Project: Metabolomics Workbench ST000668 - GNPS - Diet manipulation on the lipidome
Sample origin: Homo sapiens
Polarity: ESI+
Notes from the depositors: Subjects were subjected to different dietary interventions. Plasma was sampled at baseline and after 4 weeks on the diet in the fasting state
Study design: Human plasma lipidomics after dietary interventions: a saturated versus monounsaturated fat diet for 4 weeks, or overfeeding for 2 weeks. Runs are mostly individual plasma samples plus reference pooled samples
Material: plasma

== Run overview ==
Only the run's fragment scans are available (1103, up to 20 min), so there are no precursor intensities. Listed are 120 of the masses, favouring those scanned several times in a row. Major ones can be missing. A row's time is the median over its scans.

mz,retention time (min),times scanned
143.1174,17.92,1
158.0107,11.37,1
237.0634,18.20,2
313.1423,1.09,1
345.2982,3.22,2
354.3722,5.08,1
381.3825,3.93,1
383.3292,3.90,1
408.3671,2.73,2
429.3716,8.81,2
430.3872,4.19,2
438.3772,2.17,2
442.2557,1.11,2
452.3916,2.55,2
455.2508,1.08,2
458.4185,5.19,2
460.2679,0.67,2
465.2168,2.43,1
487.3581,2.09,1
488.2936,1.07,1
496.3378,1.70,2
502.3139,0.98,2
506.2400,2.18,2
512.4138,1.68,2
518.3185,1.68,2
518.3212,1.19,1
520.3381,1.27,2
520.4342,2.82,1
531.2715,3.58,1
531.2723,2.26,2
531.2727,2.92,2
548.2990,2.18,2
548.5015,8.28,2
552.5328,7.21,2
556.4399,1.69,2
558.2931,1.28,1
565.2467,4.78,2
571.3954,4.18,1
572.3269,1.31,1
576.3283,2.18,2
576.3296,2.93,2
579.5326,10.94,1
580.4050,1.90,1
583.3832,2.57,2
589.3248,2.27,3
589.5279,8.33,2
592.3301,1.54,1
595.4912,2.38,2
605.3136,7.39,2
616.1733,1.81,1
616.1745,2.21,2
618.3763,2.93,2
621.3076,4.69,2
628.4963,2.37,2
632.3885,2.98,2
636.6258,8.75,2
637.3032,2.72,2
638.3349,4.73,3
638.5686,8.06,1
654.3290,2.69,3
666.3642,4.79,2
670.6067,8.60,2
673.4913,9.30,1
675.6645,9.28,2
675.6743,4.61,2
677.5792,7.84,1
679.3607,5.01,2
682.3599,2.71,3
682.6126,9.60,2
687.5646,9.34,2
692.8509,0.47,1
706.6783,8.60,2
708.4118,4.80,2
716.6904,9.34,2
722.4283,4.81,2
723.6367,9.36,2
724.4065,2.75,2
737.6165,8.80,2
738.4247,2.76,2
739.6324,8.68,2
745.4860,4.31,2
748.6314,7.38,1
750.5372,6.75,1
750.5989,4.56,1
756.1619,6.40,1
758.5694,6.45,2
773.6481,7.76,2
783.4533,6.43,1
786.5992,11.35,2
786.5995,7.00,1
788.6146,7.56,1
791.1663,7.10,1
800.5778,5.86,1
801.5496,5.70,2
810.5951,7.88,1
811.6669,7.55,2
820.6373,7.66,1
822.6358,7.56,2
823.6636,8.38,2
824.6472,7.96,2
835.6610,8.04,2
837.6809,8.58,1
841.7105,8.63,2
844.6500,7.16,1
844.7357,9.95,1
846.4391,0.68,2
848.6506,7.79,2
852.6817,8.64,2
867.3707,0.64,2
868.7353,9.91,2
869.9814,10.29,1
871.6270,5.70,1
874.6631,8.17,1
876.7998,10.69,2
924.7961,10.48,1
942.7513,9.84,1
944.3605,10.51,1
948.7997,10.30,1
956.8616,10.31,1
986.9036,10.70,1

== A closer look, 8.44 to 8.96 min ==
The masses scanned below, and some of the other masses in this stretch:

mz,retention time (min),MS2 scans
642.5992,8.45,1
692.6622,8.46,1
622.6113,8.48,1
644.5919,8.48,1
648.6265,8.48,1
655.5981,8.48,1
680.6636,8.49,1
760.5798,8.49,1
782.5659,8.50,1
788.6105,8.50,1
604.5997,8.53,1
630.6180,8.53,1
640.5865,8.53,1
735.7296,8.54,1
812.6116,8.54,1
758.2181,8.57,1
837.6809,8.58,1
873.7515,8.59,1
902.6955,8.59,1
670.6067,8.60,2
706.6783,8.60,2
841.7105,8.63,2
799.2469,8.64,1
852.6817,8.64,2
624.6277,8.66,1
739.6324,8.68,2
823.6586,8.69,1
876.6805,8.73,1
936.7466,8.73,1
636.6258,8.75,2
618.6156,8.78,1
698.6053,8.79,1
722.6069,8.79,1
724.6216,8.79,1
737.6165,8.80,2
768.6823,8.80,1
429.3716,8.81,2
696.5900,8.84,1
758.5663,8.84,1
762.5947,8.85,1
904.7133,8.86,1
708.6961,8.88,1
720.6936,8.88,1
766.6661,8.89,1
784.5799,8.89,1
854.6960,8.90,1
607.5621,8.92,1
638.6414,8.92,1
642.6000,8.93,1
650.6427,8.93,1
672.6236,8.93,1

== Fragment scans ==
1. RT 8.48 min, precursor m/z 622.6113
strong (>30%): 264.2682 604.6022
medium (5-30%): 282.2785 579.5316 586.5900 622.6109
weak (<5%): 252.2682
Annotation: Level 3: Cer 18:1;O2/22:0 | C40H79NO3 | [M+H]+.
Peak formulas, by exact mass: 622.6109: C40H80NO3+ precursor; 604.6022: C40H78NO2+ loss of H2O; 586.5900: C40H76NO+ loss of 2 H2O; 282.2785: C18H36NO+; 264.2682: C18H34N+

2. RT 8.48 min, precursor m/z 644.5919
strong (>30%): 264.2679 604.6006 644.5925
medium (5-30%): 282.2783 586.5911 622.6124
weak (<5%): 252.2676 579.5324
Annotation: Elutes with scan 1, and the two masses fit one molecule, C40H79NO3, as [M+H]+ there and [M+Na]+ here. The ion is then C40H79NNaO3+.
Peak formulas, by exact mass: 644.5925: C40H79NNaO3+ precursor; 282.2783: C18H36NO+; 264.2679: C18H34N+; 252.2676: C17H34N+

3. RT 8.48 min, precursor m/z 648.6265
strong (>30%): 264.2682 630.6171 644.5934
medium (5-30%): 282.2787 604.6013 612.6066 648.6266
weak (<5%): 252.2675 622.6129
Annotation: ceramide; Cer 18:1;O2/24:1; C42H81NO3; [M+H]+. Double-bond positions are not determined.
Peak formulas, by exact mass: 648.6266: C42H82NO3+ precursor; 630.6171: C42H80NO2+ loss of H2O; 612.6066: C42H78NO+ loss of 2 H2O; 604.6013: C40H78NO2+ loss of C2H4O; 282.2787: C18H36NO+; 264.2682: C18H34N+

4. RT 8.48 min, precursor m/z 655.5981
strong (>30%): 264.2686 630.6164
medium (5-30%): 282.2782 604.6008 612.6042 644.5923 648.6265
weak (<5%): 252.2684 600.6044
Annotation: Likely inorganic or metal-containing ion. (p = 0.80)

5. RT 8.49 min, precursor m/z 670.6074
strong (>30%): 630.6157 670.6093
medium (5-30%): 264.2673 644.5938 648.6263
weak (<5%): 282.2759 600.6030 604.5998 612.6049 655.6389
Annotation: A weak lead: Cer 42:2;O2, C42H81NO3, [M+Na]+. (p = 0.56)

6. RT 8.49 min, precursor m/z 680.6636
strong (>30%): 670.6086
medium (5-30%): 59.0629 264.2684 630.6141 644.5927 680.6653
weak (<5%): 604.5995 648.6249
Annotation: Likely inorganic or metal-containing ion. (p = 0.80)

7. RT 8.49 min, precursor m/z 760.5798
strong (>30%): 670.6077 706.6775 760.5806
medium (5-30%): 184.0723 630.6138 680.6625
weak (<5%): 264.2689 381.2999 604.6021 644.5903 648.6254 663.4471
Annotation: Best ion formula, uncertain: C42H83NO8P+.

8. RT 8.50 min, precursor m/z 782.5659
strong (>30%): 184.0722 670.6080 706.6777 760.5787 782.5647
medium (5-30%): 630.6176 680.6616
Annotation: Best ion formula, uncertain: C44H81NO8P+. Much of the strong signal is not assigned to this ion.

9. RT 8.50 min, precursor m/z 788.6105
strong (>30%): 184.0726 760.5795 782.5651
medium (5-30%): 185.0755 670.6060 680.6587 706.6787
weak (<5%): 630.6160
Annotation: Fragments are those of a phosphatidylcholine. Mass fits PC 36:1, C44H86NO8P, as [M+H]+. Only the total of carbons and double bonds is known.
Peak formulas, by exact mass: 760.5795: C42H83NO8P+ loss of C2H4; 630.6160: C42H80NO2+ loss of C2H7O6P; 184.0726: C5H15NO4P+

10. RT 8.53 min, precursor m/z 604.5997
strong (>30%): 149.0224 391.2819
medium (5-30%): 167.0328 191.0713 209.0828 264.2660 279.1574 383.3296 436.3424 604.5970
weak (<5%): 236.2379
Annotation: Best ion formula, uncertain: C40H78NO2+. Much of the strong signal is not assigned to this ion.

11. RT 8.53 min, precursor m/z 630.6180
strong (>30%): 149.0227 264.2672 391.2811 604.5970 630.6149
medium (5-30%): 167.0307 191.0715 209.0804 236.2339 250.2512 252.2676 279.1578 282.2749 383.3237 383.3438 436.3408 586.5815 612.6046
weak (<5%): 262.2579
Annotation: Best ion formula, uncertain: C42H80NO2+. A better scan would help confirm this. Much of the strong signal is not assigned to this ion.

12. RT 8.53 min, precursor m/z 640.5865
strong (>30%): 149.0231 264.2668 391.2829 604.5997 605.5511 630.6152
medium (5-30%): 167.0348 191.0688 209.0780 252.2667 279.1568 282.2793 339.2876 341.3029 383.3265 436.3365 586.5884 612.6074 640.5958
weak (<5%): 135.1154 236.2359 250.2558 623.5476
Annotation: Ion formula C39H78NO5+; adduct and structure open.

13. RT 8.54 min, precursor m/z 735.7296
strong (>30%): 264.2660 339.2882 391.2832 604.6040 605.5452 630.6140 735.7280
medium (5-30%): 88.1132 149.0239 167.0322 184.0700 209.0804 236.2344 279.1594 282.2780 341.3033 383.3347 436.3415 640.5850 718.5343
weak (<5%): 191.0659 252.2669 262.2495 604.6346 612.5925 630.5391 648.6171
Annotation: Best ion formula, uncertain: C47H95N2O3+.

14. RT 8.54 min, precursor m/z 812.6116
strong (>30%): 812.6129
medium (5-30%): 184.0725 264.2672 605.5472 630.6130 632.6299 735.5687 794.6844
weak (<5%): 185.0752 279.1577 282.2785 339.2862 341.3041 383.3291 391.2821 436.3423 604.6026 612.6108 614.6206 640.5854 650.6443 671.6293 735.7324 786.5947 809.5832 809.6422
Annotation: Fragments are those of a phosphatidylcholine. Mass fits PC 38:3, C46H86NO8P, as [M+H]+.
Peak formulas, by exact mass: 812.6129: C46H87NO8P+ precursor; 786.5947: C44H85NO8P+ loss of C2H2; 735.5687: C44H80O6P+ loss of C2H7NO2; 671.6293: C45H83O3+ loss of CH4NO5P; 650.6443: C42H84NO3+ loss of C4H3O5P; 640.5854: C39H78NO5+ loss of C7H9O3P; 632.6299: C42H82NO2+ loss of C4H5O6P; 614.6206: C42H80NO+ loss of C4H7O7P; 605.5472: C39H73O4+; 604.6026: C40H78NO2+; 436.3423: C26H46NO4+; 391.2821: C24H39O4+; 341.3041: C21H41O3+; 282.2785: C18H36NO+; 264.2672: C18H34N+; 184.0725: C5H15NO4P+

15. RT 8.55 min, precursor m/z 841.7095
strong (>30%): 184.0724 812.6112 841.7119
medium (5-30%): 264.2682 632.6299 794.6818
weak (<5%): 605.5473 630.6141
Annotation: Best ion formula, uncertain: C49H98N2O6P+.

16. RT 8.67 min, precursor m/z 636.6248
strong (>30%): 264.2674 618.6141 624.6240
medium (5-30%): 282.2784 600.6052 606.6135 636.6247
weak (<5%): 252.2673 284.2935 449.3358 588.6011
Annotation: Lipid: Cer 18:1;O2/23:0 (C41H81NO3, [M+H]+). Double-bond positions are not determined.
Peak formulas, by exact mass: 636.6247: C41H82NO3+ precursor; 618.6141: C41H80NO2+ loss of H2O; 600.6052: C41H78NO+ loss of 2 H2O; 282.2784: C18H36NO+; 264.2674: C18H34N+; 252.2673: C17H34N+

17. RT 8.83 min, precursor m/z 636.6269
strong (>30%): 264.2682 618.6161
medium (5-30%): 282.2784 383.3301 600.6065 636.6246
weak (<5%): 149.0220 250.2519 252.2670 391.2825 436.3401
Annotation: Lipid: Cer 18:1;O2/23:0 (C41H81NO3, [M+H]+).
Peak formulas, by exact mass: 636.6246: C41H82NO3+ precursor; 618.6161: C41H80NO2+ loss of H2O; 600.6065: C41H78NO+ loss of 2 H2O; 282.2784: C18H36NO+; 264.2682: C18H34N+; 252.2670: C17H34N+

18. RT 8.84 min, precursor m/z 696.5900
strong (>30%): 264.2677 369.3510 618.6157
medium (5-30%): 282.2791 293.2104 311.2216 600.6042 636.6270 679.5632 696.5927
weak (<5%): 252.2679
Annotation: Ion formula C45H78NO4+; adduct and structure open. (p = 0.97). Likely class: Steroids and steroid derivatives.
Peak formulas, by exact mass: 696.5927: C45H78NO4+ precursor; 679.5632: C45H75O4+ loss of NH3; 369.3510: C27H45+; 311.2216: C18H31O4+; 293.2104: C18H29O3+; 282.2791: C18H36NO+; 264.2677: C18H34N+

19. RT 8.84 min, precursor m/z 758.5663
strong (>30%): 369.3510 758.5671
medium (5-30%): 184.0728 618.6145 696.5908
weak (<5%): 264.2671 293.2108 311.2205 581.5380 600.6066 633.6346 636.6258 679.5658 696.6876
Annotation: Lipid: PC 34:2 (C42H80NO8P, [M+H]+).
Peak formulas, by exact mass: 758.5671: C42H81NO8P+ precursor; 618.6145: C41H80NO2+ loss of CHO6P; 600.6066: C41H78NO+ loss of CH3O7P; 369.3510: C27H45+; 311.2205: C18H31O4+; 293.2108: C18H29O3+; 264.2671: C18H34N+; 184.0728: C5H15NO4P+

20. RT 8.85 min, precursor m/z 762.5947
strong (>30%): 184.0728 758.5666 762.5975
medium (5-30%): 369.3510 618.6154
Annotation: Best ion formula, uncertain: C42H85NO8P+. Much of the strong signal is not assigned to this ion.

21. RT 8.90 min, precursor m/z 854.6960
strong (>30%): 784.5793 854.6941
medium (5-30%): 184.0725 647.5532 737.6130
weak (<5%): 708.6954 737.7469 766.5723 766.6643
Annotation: Level 3: PC O-42:3 | C50H96NO7P | [M+H]+.
Peak formulas, by exact mass: 854.6941: C50H97NO7P+ precursor; 647.5532: C41H76O3P+; 184.0725: C5H15NO4P+

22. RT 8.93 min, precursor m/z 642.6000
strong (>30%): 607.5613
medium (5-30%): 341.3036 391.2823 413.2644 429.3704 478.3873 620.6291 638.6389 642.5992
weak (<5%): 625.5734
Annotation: [M+NH4]+ of DG 18:0_18:0, C39H76O5 (rule-based lipid annotation). The spectrum gives chain length, not branching or attachment site.
Peak formulas, by exact mass: 642.5992: C39H80NO5+ precursor; 607.5613: C39H75O4+ loss of H2O + NH3; 341.3036: C21H41O3+

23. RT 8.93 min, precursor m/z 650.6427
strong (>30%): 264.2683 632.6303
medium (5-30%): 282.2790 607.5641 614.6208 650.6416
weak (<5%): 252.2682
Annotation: [M+H]+ of Cer 18:1;O2/24:0, C42H83NO3 (rule-based lipid annotation).
Peak formulas, by exact mass: 650.6416: C42H84NO3+ precursor; 632.6303: C42H82NO2+ loss of H2O; 614.6208: C42H80NO+ loss of 2 H2O; 282.2790: C18H36NO+; 264.2683: C18H34N+; 252.2682: C17H34N+

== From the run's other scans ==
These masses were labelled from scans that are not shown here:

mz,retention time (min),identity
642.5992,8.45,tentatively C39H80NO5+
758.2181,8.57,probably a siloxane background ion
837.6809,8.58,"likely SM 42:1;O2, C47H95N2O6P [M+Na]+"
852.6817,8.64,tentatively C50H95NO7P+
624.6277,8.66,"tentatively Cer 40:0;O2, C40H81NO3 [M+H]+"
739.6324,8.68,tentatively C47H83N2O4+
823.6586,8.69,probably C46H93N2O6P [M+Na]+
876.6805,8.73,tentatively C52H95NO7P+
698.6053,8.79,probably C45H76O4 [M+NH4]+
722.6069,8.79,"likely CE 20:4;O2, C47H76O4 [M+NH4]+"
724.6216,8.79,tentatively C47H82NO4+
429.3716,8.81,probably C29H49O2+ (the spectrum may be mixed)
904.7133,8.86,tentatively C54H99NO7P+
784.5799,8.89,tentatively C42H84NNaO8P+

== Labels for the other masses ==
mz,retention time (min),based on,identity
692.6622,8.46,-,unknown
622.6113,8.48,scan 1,"Cer 18:1;O2/22:0, C40H79NO3 [M+H]+"
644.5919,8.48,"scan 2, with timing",probably [M+Na]+ of the molecule that gives 622.6113 (Cer 18:1;O2/22:0)
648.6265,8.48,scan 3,"Cer 18:1;O2/24:1, C42H81NO3 [M+H]+"
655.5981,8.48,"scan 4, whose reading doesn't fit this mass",unknown
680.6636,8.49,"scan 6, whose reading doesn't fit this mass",unknown
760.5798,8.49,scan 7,tentatively C42H83NO8P+
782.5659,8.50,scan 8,tentatively C44H81NO8P+ (the spectrum may be mixed)
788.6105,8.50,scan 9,"PC 36:1, C44H86NO8P [M+H]+"
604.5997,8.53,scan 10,tentatively C40H78NO2+ (the spectrum may be mixed)
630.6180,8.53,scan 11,tentatively C42H80NO2+ (the spectrum may be mixed)
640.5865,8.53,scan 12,probably C39H78NO5+
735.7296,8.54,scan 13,tentatively C47H95N2O3+
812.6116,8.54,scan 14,"PC 38:3, C46H86NO8P [M+H]+"
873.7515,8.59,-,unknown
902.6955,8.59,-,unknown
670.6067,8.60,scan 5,"tentatively Cer 42:2;O2, C42H81NO3 [M+Na]+"
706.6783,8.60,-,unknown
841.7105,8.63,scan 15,tentatively C49H98N2O6P+
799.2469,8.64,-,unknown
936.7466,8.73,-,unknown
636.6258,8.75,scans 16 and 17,"Cer 18:1;O2/23:0, C41H81NO3 [M+H]+"
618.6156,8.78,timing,probably [M+H-H2O]+ of the molecule that gives 636.6258 (Cer 18:1;O2/23:0)
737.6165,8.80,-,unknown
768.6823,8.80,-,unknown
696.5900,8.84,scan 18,C45H78NO4+
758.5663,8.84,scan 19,"PC 34:2, C42H80NO8P [M+H]+"
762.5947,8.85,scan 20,tentatively C42H85NO8P+ (the spectrum may be mixed)
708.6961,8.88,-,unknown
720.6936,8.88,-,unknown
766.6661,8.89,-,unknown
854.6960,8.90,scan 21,"PC O-42:3, C50H96NO7P [M+H]+"
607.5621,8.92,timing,probably [M+H-H2O]+ of the molecule that gives 642.6000 (DG 18:0_18:0)
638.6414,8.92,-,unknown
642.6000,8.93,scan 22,"DG 18:0_18:0, C39H76O5 [M+NH4]+"
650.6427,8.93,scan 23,"Cer 18:1;O2/24:0, C42H83NO3 [M+H]+"
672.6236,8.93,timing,probably [M+Na]+ of the molecule that gives 650.6427 (Cer 18:1;O2/24:0)

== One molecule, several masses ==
- At 8.48 min, 2 masses probably come from one molecule, Cer 18:1;O2/22:0 (C40H79NO3): 622.6113 [M+H]+ and 644.5919 [M+Na]+.
- At 8.75 min, 2 masses probably come from one molecule, Cer 18:1;O2/23:0 (C41H81NO3): 636.6258 [M+H]+ and 618.6156 [M+H-H2O]+.
- At 8.93 min, 2 masses probably come from one molecule, DG 18:0_18:0 (C39H76O5): 642.6000 [M+NH4]+ and 607.5621 [M+H-H2O]+.
- At 8.93 min, 2 masses probably come from one molecule, Cer 18:1;O2/24:0 (C42H83NO3): 650.6427 [M+H]+ and 672.6236 [M+Na]+.